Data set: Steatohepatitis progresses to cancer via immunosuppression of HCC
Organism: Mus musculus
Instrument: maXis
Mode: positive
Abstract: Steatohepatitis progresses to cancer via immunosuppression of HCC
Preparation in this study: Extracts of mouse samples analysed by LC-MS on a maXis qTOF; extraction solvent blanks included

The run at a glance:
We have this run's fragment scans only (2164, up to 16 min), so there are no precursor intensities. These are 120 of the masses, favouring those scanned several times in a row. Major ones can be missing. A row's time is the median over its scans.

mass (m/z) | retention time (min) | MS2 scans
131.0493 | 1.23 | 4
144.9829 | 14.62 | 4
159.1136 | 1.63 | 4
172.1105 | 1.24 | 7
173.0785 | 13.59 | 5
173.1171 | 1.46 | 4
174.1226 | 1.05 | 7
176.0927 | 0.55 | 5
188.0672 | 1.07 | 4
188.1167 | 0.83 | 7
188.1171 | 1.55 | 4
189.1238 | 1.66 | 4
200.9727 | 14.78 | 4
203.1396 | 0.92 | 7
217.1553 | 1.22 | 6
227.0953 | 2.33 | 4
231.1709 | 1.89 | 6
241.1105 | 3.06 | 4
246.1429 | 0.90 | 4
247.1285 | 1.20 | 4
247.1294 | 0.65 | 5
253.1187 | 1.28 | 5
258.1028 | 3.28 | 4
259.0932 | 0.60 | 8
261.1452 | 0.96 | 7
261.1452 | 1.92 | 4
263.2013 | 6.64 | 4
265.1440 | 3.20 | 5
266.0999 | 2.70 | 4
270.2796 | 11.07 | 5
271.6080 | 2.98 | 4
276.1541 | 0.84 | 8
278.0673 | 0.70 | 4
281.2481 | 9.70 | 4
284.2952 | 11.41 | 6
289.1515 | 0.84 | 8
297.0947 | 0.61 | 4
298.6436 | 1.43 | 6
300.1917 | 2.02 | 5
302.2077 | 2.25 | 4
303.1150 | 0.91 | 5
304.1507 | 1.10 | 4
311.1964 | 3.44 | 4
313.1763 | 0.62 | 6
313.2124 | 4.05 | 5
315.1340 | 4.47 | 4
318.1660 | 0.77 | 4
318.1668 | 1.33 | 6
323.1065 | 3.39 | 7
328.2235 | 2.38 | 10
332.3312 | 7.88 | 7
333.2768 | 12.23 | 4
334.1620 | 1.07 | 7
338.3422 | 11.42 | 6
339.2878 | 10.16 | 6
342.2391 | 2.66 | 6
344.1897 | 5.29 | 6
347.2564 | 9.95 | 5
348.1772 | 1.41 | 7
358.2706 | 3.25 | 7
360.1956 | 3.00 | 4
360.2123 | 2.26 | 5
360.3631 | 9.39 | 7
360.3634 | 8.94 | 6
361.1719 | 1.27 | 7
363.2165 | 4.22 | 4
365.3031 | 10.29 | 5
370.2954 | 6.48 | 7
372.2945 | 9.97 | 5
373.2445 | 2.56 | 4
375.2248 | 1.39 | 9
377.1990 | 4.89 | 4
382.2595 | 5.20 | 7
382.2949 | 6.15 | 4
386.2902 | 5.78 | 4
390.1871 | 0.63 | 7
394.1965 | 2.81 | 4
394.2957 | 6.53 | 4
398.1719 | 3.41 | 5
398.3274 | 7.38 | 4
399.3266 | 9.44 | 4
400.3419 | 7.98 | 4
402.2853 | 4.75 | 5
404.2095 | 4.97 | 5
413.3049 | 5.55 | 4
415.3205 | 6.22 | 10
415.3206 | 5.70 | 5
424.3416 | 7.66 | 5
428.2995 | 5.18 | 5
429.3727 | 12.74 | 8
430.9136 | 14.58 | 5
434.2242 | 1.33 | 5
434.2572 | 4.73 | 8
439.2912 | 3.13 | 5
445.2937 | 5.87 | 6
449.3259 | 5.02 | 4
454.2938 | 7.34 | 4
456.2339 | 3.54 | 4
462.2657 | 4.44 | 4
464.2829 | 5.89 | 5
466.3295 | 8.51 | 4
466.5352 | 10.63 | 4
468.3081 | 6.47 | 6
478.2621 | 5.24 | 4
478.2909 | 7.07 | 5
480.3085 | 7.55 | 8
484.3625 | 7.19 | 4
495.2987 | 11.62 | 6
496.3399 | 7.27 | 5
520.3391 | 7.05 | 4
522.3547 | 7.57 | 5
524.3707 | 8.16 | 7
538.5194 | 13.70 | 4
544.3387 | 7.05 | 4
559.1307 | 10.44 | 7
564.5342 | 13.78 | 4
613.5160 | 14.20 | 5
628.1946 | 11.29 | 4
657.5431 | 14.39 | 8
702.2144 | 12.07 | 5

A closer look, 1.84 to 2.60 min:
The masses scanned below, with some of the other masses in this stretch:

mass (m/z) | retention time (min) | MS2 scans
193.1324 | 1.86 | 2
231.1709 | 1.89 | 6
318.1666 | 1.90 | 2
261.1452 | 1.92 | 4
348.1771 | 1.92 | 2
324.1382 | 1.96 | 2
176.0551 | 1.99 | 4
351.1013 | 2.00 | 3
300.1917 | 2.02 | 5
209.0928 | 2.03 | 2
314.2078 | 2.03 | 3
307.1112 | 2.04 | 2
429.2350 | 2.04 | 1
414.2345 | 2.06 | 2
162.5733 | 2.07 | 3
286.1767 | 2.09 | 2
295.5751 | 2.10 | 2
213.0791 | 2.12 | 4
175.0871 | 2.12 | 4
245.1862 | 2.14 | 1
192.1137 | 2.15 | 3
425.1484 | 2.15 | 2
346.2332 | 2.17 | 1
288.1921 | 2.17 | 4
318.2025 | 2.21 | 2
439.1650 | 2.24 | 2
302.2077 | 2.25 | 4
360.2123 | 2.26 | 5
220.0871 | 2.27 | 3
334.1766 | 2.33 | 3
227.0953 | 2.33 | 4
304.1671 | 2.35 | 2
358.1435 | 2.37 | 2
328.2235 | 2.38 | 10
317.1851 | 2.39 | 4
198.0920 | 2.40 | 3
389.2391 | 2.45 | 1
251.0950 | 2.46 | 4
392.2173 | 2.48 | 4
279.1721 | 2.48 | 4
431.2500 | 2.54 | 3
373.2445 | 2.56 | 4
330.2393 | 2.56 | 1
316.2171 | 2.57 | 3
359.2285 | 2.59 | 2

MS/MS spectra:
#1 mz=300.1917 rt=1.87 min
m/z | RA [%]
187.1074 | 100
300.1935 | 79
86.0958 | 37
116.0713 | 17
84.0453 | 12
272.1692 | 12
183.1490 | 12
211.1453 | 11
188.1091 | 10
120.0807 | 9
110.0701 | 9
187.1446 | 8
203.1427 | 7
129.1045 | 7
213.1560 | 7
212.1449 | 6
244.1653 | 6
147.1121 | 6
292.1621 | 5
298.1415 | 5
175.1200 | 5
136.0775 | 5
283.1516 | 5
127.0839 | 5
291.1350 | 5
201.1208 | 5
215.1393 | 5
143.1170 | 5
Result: Likely formula C14H25N3O4 ([M+H]+, ion C14H26N3O4+). Confidence 0.94.
Ranked candidates for C14H25N3O4 [M+H]+: Ile-Pro-Ala, CCC(C)C(N)C(=O)N1CCCC1C(=O)NC(C)C(=O)O 0.14 | Leu-Pro-Ala, CC(C)CC(N)C(=O)N1CCCC1C(=O)NC(C)C(=O)O 0.10 | not listed 0.76
Peak assignments: 84.0453 C4H6NO+ | 86.0958 C5H12N+ | 110.0701 C5H8N3+ | 116.0713 C5H10NO2+ | 120.0807 C8H10N+ | 136.0775 C8H10NO+ | 143.1170 C7H15N2O+ | 147.1121 C6H15N2O2+ | 183.1490 C10H19N2O+ | 187.1074 C8H15N2O3+ | 187.1446 C9H19N2O2+ | 211.1453 C11H19N2O2+ (loss of C3H7NO2) | 215.1393 C10H19N2O3+ (loss of C4H7NO) | 244.1653 C11H22N3O3+ (loss of C3H4O) | 300.1935 precursor

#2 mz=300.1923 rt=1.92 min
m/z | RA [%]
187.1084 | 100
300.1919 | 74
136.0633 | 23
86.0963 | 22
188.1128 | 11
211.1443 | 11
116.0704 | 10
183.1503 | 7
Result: Likely formula C14H25N3O4 ([M+H]+, ion C14H26N3O4+). Confidence 0.94.
Peak assignments: 86.0963 C5H12N+ | 116.0704 C5H10NO2+ | 183.1503 C10H19N2O+ | 187.1084 C8H15N2O3+ | 211.1443 C11H19N2O2+ (loss of C3H7NO2) | 300.1919 precursor

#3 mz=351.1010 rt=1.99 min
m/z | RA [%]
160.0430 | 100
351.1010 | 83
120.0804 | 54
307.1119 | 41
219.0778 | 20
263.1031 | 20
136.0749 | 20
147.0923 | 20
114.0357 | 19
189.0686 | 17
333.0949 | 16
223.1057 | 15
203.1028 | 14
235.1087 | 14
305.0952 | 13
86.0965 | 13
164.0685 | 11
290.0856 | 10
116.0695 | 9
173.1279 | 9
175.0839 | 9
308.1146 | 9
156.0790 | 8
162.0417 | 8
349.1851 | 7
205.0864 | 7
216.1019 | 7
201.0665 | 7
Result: Likely formula C16H18N2O5S ([M+H]+, ion C16H19N2O5S+). Confidence 0.95.
Ranked candidates for C16H18N2O5S [M+H]+: penicillin v, CC1(C)SC2C(NC(=O)COc3ccccc3)C(=O)N2C1C(=O)O 0.08 | Penicillin X, CC1(C)SC2C(NC(=O)Cc3ccc(O)cc3)C(=O)N2C1C(=O)O 0.06 | CC1CSC2C(NC(=O)C(O)c3ccccc3)C(=O)N2C1C(=O)O 0.03 | not listed 0.83
Peak assignments: 86.0965 C5H12N+ | 116.0695 C5H10NO2+ | 120.0804 C8H10N+ | 136.0749 C8H10NO+ | 147.0923 C9H11N2+ | 160.0430 C6H10NO2S+ | 162.0417 C5H8NO5+ | 201.0665 C11H9N2O2+ | 203.1028 C8H15N2O4+ | 205.0864 C12H13O3+ | 216.1019 C13H14NO2+ | 223.1057 C11H15N2O3+ | 235.1087 C12H15N2O3+ | 263.1031 C13H15N2O4+ (loss of C3H4OS) | 290.0856 C15H16NO3S+ (loss of CH3NO2) | 305.0952 C15H17N2O3S+ (loss of CH2O2) | 307.1119 C15H19N2O3S+ (loss of CO2) | 351.1010 precursor

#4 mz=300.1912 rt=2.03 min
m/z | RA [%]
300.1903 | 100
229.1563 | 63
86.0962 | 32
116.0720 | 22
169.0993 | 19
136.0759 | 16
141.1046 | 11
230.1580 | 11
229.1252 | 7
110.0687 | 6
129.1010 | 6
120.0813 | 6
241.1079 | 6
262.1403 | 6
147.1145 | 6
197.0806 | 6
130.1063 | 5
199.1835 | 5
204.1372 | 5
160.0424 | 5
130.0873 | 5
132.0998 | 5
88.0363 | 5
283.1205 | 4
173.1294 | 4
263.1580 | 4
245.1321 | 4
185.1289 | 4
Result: Likely formula C14H25N3O4 ([M+H]+, ion C14H26N3O4+). Confidence 0.93.
Ranked candidates for C14H25N3O4 [M+H]+: Ala-Pro-Ile, CCC(C)C(NC(=O)C1CCCN1C(=O)C(C)N)C(=O)O 0.14 | Ala-Pro-Leu, CC(C)CC(NC(=O)C1CCCN1C(=O)C(C)N)C(=O)O 0.07 | not listed 0.79
Peak assignments: 86.0962 C5H12N+ | 116.0720 C5H10NO2+ | 120.0813 C8H10N+ | 129.1010 C6H13N2O+ | 130.0873 C6H12NO2+ | 136.0759 C8H10NO+ | 147.1145 C6H15N2O2+ | 169.0993 C8H13N2O2+ | 173.1294 C8H17N2O2+ | 185.1289 C9H17N2O2+ | 197.0806 C10H13O4+ | 204.1372 C13H18NO+ | 229.1563 C11H21N2O3+ (loss of C3H5NO) | 300.1903 precursor

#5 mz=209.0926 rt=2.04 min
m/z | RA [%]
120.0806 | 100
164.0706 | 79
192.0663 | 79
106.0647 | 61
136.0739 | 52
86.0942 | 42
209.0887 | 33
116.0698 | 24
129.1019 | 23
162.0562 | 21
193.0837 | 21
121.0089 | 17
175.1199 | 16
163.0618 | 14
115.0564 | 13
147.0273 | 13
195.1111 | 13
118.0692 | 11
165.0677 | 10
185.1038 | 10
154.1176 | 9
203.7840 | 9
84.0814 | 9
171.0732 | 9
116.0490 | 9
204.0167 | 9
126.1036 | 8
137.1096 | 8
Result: Ion formula C10H13N2O3+; adduct and structure open. Confidence 0.99.
Ranked candidates for C10H12N2O3 [M+H]+: 2-[[(2S)-2-amino-2-phenylacetyl]amino]acetic acid, NC(C(=O)NCC(=O)O)c1ccccc1 0.13 | not listed 0.87
Peak assignments: 84.0814 C5H10N+ | 106.0647 C7H8N+ | 116.0490 C8H6N+ (loss of C2H7NO3) | 116.0698 C5H10NO2+ (loss of C5H3NO) | 120.0806 C8H10N+ (loss of C2H3NO3) | 162.0562 C9H8NO2+ (loss of CH5NO) | 164.0706 C9H10NO2+ (loss of CH3NO) | 165.0677 C8H9N2O2+ (loss of C2H4O) | 192.0663 C10H10NO3+ (loss of NH3)

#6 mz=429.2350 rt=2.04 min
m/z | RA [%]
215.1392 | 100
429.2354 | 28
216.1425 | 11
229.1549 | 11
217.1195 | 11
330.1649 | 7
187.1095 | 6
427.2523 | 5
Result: Likely formula C19H32N4O7 ([M+H]+, ion C19H33N4O7+). Confidence 0.92.
Ranked candidates for C19H32N4O7 [M+H]+: CC(C)C(N)C(=O)NC(CC(=O)O)C(=O)N1CCCC1C(=O)NC(C(=O)O)C(C)C (in silico) 0.06 | CC(C)C(NC(=O)C1CCCN1C(=O)C(NC(=O)C(N)CC(=O)O)C(C)C)C(=O)O (in silico) 0.06 | not listed 0.88
Peak assignments: 187.1095 C8H15N2O3+ | 215.1392 C10H19N2O3+ | 217.1195 C9H17N2O4+ | 229.1549 C11H21N2O3+ | 330.1649 C14H24N3O6+ (loss of C5H9NO) | 429.2354 precursor

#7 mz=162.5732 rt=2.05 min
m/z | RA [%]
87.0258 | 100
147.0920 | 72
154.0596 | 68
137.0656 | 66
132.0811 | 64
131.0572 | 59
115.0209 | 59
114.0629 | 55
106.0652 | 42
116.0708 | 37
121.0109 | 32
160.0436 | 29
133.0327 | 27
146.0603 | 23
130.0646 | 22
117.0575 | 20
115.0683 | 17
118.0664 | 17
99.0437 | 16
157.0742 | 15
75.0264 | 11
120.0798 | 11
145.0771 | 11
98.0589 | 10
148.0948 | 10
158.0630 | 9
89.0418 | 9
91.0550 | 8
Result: Unassigned.

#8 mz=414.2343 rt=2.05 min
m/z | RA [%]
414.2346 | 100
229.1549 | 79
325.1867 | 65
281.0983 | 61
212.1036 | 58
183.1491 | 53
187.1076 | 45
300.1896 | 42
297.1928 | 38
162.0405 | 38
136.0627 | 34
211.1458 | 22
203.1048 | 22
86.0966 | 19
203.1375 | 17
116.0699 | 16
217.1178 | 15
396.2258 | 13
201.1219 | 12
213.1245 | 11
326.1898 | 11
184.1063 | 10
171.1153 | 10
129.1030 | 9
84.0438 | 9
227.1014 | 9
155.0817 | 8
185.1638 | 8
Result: Likely formula C18H31N5O6 ([M+H]+, ion C18H32N5O6+). Confidence 0.96. Class: Polypeptides.
Ranked candidates for C18H31N5O6 [M+H]+: CCC(C)C(NC(=O)C1CCCN1C(=O)C(N)CC(N)=O)C(=O)NC(C)C(=O)O (in silico) 0.05 | CC(C)CC(NC(=O)C1CCCN1C(=O)CNC(=O)CN)C(=O)NC(C)C(=O)O 0.04 | CC(C)CC(NC(=O)C1CCCN1C(=O)C(N)CC(N)=O)C(=O)NC(C)C(=O)O (in silico) 0.03 | not listed 0.88
Peak assignments: 84.0438 C4H6NO+ | 86.0966 C5H12N+ | 116.0699 C5H10NO2+ | 129.1030 C6H13N2O+ | 136.0627 C5H6N5+ | 155.0817 C7H11N2O2+ | 171.1153 C13H15+ | 183.1491 C10H19N2O+ | 187.1076 C8H15N2O3+ | 211.1458 C11H19N2O2+ | 212.1036 C9H14N3O3+ | 213.1245 C10H17N2O3+ | 217.1178 C9H17N2O4+ | 229.1549 C11H21N2O3+ | 297.1928 C14H25N4O3+ | 325.1867 C15H25N4O4+ (loss of C3H7NO2) | 396.2258 C18H30N5O5+ (loss of H2O) | 414.2346 precursor

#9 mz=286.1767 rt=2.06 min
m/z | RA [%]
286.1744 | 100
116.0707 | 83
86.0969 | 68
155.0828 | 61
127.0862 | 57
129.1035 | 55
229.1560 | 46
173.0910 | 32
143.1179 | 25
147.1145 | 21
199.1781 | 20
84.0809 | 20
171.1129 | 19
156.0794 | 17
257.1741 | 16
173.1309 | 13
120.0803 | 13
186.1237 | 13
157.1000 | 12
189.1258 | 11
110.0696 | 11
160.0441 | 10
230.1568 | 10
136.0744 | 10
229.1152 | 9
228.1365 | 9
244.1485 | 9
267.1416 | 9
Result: Likely formula C13H23N3O4 ([M+H]+, ion C13H24N3O4+). Confidence 0.94.
Ranked candidates for C13H23N3O4 [M+H]+: Gly-Pro-Leu, CC(C)CC(NC(=O)C1CCCN1C(=O)CN)C(=O)O 0.22 | Gly-Pro-Ile, CCC(C)C(NC(=O)C1CCCN1C(=O)CN)C(=O)O 0.22 | not listed 0.56
Peak assignments: 84.0809 C5H10N+ | 86.0969 C5H12N+ | 116.0707 C5H10NO2+ | 120.0803 C8H10N+ | 127.0862 C6H11N2O+ | 129.1035 C6H13N2O+ | 136.0744 C8H10NO+ | 143.1179 C7H15N2O+ | 147.1145 C6H15N2O2+ | 155.0828 C7H11N2O2+ | 156.0794 C11H10N+ | 157.1000 C12H13+ | 171.1129 C8H15N2O2+ | 173.0910 C7H13N2O3+ | 186.1237 C8H16N3O2+ | 229.1560 C11H21N2O3+ (loss of C2H3NO) | 286.1744 precursor

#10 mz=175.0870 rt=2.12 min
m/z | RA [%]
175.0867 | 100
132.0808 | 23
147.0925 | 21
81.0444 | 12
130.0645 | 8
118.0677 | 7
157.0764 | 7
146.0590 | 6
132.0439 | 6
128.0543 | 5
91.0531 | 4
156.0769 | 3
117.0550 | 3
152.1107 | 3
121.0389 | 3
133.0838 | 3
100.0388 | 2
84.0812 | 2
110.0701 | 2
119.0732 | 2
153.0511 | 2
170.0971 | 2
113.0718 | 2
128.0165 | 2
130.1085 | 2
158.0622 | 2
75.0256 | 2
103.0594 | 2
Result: Ion formula C10H11N2O+; adduct and structure open. Confidence 0.99.
Peak assignments: 81.0444 C4H5N2+ (loss of C6H6O) | 91.0531 C7H7+ (loss of C3H4N2O) | 121.0389 C6H5N2O+ (loss of C4H6) | 130.0645 C9H8N+ (loss of CH3NO) | 132.0439 C8H6NO+ (loss of C2H5N) | 132.0808 C9H10N+ (loss of HNCO) | 146.0590 C9H8NO+ (loss of CH3N) | 147.0925 C9H11N2+ (loss of CO) | 157.0764 C10H9N2+ (loss of H2O) | 175.0867 precursor

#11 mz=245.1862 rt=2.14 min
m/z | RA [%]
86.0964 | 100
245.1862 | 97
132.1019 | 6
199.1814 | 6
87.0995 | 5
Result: [M+H]+ of Leucylleucine (C12H24N2O3); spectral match. CC(C)CC(N)C(=O)NC(CC(C)C)C(=O)O The spectrum does not separate it from H-Leu-Ile-OH (CCC(C)C(NC(=O)C(N)CC(C)C)C(=O)O).
Peak assignments: 86.0964 C5H12N+ | 132.1019 C6H14NO2+ | 199.1814 C11H23N2O+ (loss of CH2O2) | 245.1862 precursor

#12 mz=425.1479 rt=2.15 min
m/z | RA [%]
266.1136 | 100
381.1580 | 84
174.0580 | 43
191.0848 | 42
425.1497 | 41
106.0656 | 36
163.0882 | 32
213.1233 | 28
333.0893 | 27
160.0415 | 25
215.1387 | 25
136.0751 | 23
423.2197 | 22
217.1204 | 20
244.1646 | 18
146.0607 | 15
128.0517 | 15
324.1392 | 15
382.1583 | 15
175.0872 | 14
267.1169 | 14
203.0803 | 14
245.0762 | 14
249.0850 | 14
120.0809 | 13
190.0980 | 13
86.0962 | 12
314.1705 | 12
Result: Likely formula C18H24N4O6S ([M+H]+, ion C18H25N4O6S+). Confidence 0.96. Class: Carboxylic acids and derivatives.
Peak assignments: 86.0962 C5H12N+ | 106.0656 C7H8N+ | 120.0809 C8H10N+ | 128.0517 C6H10NS+ | 136.0751 C8H10NO+ | 146.0607 C9H8NO+ | 163.0882 C9H11N2O+ | 174.0580 C7H12NO2S+ | 175.0872 C10H11N2O+ | 190.0980 C10H12N3O+ | 203.0803 C11H11N2O2+ | 213.1233 C10H17N2O3+ | 215.1387 C10H19N2O3+ | 266.1136 C12H16N3O4+ | 324.1392 C15H22N3O3S+ | 381.1580 C17H25N4O4S+ (loss of CO2) | 425.1497 precursor

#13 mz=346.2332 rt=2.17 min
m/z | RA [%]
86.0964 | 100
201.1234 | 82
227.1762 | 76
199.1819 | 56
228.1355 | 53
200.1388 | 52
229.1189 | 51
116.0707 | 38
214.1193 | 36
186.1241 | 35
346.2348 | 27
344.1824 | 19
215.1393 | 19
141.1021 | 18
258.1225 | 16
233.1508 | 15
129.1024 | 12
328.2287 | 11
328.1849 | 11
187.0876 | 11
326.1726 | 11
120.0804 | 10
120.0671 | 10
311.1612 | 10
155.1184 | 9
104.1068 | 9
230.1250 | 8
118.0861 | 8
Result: Likely formula C16H31N3O5 ([M+H]+, ion C16H32N3O5+). Confidence 0.98.
Peak assignments: 86.0964 C5H12N+ | 104.1068 C5H14NO+ | 116.0707 C5H10NO2+ | 118.0861 C5H12NO2+ | 120.0671 C4H10NO3+ | 120.0804 C8H10N+ | 129.1024 C6H13N2O+ | 141.1021 C7H13N2O+ | 155.1184 C8H15N2O+ | 186.1241 C8H16N3O2+ | 187.0876 C11H11N2O+ | 199.1819 C11H23N2O+ | 200.1388 C9H18N3O2+ | 201.1234 C9H17N2O3+ | 214.1193 C9H16N3O3+ | 215.1393 C10H19N2O3+ | 227.1762 C12H23N2O2+ | 228.1355 C10H18N3O3+ | 229.1189 C10H17N2O4+ | 233.1508 C10H21N2O4+ | 346.2348 precursor

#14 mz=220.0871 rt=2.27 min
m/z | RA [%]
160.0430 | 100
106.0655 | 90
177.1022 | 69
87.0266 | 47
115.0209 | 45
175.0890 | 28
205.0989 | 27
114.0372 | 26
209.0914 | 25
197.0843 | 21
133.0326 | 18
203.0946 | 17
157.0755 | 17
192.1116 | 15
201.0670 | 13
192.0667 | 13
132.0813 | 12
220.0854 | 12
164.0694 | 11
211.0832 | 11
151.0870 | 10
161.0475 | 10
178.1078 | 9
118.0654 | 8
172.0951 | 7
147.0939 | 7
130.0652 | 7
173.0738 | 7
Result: Small ions: 132.0813 C9H10N+, 106.0655 C7H8N+.

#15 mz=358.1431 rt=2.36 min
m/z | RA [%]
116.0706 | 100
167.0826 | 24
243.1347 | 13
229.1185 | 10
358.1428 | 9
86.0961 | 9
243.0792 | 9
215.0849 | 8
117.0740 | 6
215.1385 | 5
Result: Likely formula C15H23N3O5S ([M+H]+, ion C15H24N3O5S+). Confidence 0.90.
Ranked candidates: CSCCC(NC(=O)C1CCC(=O)N1)C(=O)N1CCCC1C(=O)O as [M+H]+ (in silico) 0.21 | Glu-Met-Pro, CSCCC(NC(=O)C(N)CCC(=O)O)C(=O)N1CCCC1C(=O)O as [M+H-H2O]+ 0.05 | not listed 0.74
Peak assignments: 86.0961 C5H12N+ | 116.0706 C5H10NO2+ | 167.0826 C8H11N2O2+ | 215.0849 C9H15N2O2S+ | 215.1385 C10H19N2O3+ | 229.1185 C10H17N2O4+ | 243.1347 C11H19N2O4+ | 358.1428 precursor

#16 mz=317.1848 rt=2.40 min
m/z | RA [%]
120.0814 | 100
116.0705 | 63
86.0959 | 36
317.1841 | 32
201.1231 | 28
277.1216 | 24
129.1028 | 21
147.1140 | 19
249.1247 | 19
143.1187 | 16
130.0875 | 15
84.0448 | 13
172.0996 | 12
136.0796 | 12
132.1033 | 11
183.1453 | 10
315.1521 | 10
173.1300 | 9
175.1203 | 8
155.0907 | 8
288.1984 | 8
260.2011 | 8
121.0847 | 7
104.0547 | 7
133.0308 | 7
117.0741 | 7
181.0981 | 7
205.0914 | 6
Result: Ion formula probably C13H25N4O5+. The call may need more than this one scan. Confidence 0.56.
Ranked candidates for C13H24N4O5 [M+H]+: Gln-Ala-Val, CC(NC(=O)C(N)CCC(N)=O)C(=O)NC(C(=O)O)C(C)C 0.30 | not listed 0.70
Peak assignments: 84.0448 C4H6NO+ | 86.0959 C5H12N+ | 116.0705 C5H10NO2+ | 120.0814 C8H10N+ | 129.1028 C6H13N2O+ | 130.0875 C6H12NO2+ | 132.1033 C6H14NO2+ | 143.1187 C7H15N2O+ | 147.1140 C6H15N2O2+ | 173.1300 C8H17N2O2+ | 175.1203 C6H15N4O2+ | 181.0981 C9H13N2O2+ | 201.1231 C9H17N2O3+ | 205.0914 C6H13N4O4+ | 317.1841 precursor

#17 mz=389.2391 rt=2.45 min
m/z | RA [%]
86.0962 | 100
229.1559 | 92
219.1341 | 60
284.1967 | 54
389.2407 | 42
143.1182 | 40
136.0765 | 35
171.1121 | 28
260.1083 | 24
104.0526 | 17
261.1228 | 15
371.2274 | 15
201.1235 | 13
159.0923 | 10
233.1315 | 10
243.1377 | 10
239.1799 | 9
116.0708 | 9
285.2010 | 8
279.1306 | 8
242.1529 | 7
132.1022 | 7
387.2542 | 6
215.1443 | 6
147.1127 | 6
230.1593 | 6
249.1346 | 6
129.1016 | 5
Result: Likely formula C17H32N4O6 ([M+H]+, ion C17H33N4O6+). Confidence 0.97. Class: Polypeptides.
Peak assignments: 86.0962 C5H12N+ | 116.0708 C5H10NO2+ | 129.1016 C6H13N2O+ | 132.1022 C6H14NO2+ | 136.0765 C8H10NO+ | 143.1182 C7H15N2O+ | 147.1127 C6H15N2O2+ | 159.0923 C10H11N2+ | 171.1121 C8H15N2O2+ | 201.1235 C9H17N2O3+ | 215.1443 C15H19O+ | 219.1341 C9H19N2O4+ | 229.1559 C11H21N2O3+ | 249.1346 C11H21O6+ | 261.1228 C14H17N2O3+ | 279.1306 C9H19N4O6+ | 284.1967 C14H26N3O3+ | 371.2274 C17H31N4O5+ (loss of H2O) | 389.2407 precursor

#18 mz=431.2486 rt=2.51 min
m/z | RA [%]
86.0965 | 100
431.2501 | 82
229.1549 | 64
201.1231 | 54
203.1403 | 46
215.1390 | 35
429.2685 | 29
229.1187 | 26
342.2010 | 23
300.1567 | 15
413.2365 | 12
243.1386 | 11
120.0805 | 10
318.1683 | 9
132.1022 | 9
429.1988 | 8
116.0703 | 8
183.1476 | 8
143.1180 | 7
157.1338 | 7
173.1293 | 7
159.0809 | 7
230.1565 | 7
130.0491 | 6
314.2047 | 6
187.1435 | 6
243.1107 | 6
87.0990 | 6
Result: Likely formula C19H34N4O7 ([M+H]+, ion C19H35N4O7+). Confidence 0.97.
Peak assignments: 86.0965 C5H12N+ | 116.0703 C5H10NO2+ | 120.0805 C8H10N+ | 130.0491 C5H8NO3+ | 132.1022 C6H14NO2+ | 143.1180 C7H15N2O+ | 157.1338 C8H17N2O+ | 159.0809 C11H11O+ | 173.1293 C8H17N2O2+ | 183.1476 C10H19N2O+ | 187.1435 C9H19N2O2+ | 201.1231 C9H17N2O3+ | 203.1403 C9H19N2O3+ | 215.1390 C10H19N2O3+ | 229.1187 C10H17N2O4+ | 229.1549 C11H21N2O3+ | 243.1386 C16H19O2+ | 314.2047 C15H28N3O4+ | 342.2010 C16H28N3O5+ (loss of C3H7NO2) | 413.2365 C19H33N4O6+ (loss of H2O) | 431.2501 precursor

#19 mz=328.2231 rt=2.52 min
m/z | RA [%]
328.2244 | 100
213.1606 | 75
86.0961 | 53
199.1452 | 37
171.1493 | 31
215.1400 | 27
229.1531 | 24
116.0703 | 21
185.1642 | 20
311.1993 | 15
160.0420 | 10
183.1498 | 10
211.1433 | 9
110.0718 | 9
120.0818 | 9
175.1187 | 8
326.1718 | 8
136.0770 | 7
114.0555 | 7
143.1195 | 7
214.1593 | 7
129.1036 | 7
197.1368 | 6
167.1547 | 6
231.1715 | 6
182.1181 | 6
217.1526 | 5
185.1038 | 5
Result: Likely formula C16H29N3O4 ([M+H]+, ion C16H30N3O4+). Confidence 0.95.
Peak assignments: 86.0961 C5H12N+ | 110.0718 C5H8N3+ | 114.0555 C5H8NO2+ | 116.0703 C5H10NO2+ | 120.0818 C8H10N+ | 129.1036 C6H13N2O+ | 136.0770 C8H10NO+ | 143.1195 C7H15N2O+ | 167.1547 C10H19N2+ | 171.1493 C9H19N2O+ | 182.1181 C10H16NO2+ | 183.1498 C10H19N2O+ | 185.1642 C10H21N2O+ | 199.1452 C10H19N2O2+ | 211.1433 C11H19N2O2+ | 213.1606 C11H21N2O2+ | 214.1593 C15H20N+ | 215.1400 C10H19N2O3+ | 229.1531 C11H21N2O3+ (loss of C5H9NO) | 231.1715 C11H23N2O3+ (loss of C5H7NO) | 311.1993 C16H27N2O4+ (loss of NH3) | 328.2244 precursor

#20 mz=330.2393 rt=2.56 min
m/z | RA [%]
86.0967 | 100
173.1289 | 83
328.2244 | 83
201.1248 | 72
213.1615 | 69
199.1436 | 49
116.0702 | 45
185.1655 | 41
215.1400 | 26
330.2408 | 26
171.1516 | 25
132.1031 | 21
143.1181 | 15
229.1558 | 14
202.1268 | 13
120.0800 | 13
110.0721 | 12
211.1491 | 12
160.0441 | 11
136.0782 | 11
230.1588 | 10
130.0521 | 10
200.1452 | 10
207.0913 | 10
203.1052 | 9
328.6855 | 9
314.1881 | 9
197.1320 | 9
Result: Likely formula C16H31N3O4 ([M+H]+, ion C16H32N3O4+). Confidence 0.91.
Peak assignments: 86.0967 C5H12N+ | 110.0721 C5H8N3+ | 116.0702 C5H10NO2+ | 120.0800 C8H10N+ | 132.1031 C6H14NO2+ | 143.1181 C7H15N2O+ | 173.1289 C8H17N2O2+ | 185.1655 C10H21N2O+ | 197.1320 C15H17+ | 199.1436 C10H19N2O2+ | 201.1248 C9H17N2O3+ | 203.1052 C8H15N2O4+ | 213.1615 C11H21N2O2+ | 215.1400 C10H19N2O3+ | 229.1558 C11H21N2O3+ | 330.2408 precursor

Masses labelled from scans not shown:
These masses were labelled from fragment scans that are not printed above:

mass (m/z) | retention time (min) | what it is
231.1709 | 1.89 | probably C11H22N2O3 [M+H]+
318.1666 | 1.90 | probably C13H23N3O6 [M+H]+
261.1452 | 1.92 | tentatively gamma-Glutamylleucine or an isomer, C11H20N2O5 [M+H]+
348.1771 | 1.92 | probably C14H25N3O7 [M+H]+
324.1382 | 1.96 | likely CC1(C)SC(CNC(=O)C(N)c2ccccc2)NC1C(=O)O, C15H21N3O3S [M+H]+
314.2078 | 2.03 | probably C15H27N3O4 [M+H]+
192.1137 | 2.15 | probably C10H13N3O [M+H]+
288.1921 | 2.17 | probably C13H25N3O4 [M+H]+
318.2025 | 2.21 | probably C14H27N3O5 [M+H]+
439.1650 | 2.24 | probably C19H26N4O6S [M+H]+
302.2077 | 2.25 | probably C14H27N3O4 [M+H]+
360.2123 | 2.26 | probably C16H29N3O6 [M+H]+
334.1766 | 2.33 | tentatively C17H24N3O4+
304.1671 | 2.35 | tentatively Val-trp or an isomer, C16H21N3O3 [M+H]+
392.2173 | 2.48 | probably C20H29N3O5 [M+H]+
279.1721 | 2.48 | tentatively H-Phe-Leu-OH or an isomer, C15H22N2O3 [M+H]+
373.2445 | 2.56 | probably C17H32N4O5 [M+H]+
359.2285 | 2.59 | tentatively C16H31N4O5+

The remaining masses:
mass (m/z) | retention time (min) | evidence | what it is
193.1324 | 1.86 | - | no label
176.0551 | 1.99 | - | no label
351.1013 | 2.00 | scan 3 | probably C16H18N2O5S [M+H]+
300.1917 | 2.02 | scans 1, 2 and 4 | probably C14H25N3O4 [M+H]+
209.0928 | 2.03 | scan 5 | C10H13N2O3+
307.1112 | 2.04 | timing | probably [M+H-NH3]+ of the molecule that gives 324.1382 (likely CC1(C)SC(CNC(=O)C(N)c2ccccc2)NC1C(=O)O)
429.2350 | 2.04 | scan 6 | probably C19H32N4O7 [M+H]+
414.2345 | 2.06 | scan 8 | probably C18H31N5O6 [M+H]+
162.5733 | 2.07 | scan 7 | no label
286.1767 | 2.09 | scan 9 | probably C13H23N3O4 [M+H]+
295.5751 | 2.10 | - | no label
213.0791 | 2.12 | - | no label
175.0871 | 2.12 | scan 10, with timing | probably [M+H-NH3]+ of the molecule that gives 192.1137 (C10H13N3O)
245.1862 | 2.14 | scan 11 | putatively Leucylleucine or an isomer, C12H24N2O3 [M+H]+
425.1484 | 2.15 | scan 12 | probably C18H24N4O6S [M+H]+
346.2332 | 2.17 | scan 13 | probably C16H31N3O5 [M+H]+
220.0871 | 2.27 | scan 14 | no label
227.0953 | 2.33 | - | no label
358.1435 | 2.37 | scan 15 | probably C15H23N3O5S [M+H]+
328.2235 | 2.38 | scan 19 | probably C16H29N3O4 [M+H]+
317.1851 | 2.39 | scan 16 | tentatively C13H25N4O5+
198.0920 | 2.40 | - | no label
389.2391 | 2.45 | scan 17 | probably C17H32N4O6 [M+H]+
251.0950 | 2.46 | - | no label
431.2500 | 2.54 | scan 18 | probably C19H34N4O7 [M+H]+
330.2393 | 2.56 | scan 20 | probably C16H31N3O4 [M+H]+
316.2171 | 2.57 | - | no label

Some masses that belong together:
- At 1.96 min, 2 masses probably come from one molecule, likely CC1(C)SC(CNC(=O)C(N)c2ccccc2)NC1C(=O)O (C15H21N3O3S): 324.1382 [M+H]+ and 307.1112 [M+H-NH3]+.
- At 2.15 min, 2 masses probably come from one molecule, C10H13N3O: 192.1137 [M+H]+ and 175.0871 [M+H-NH3]+.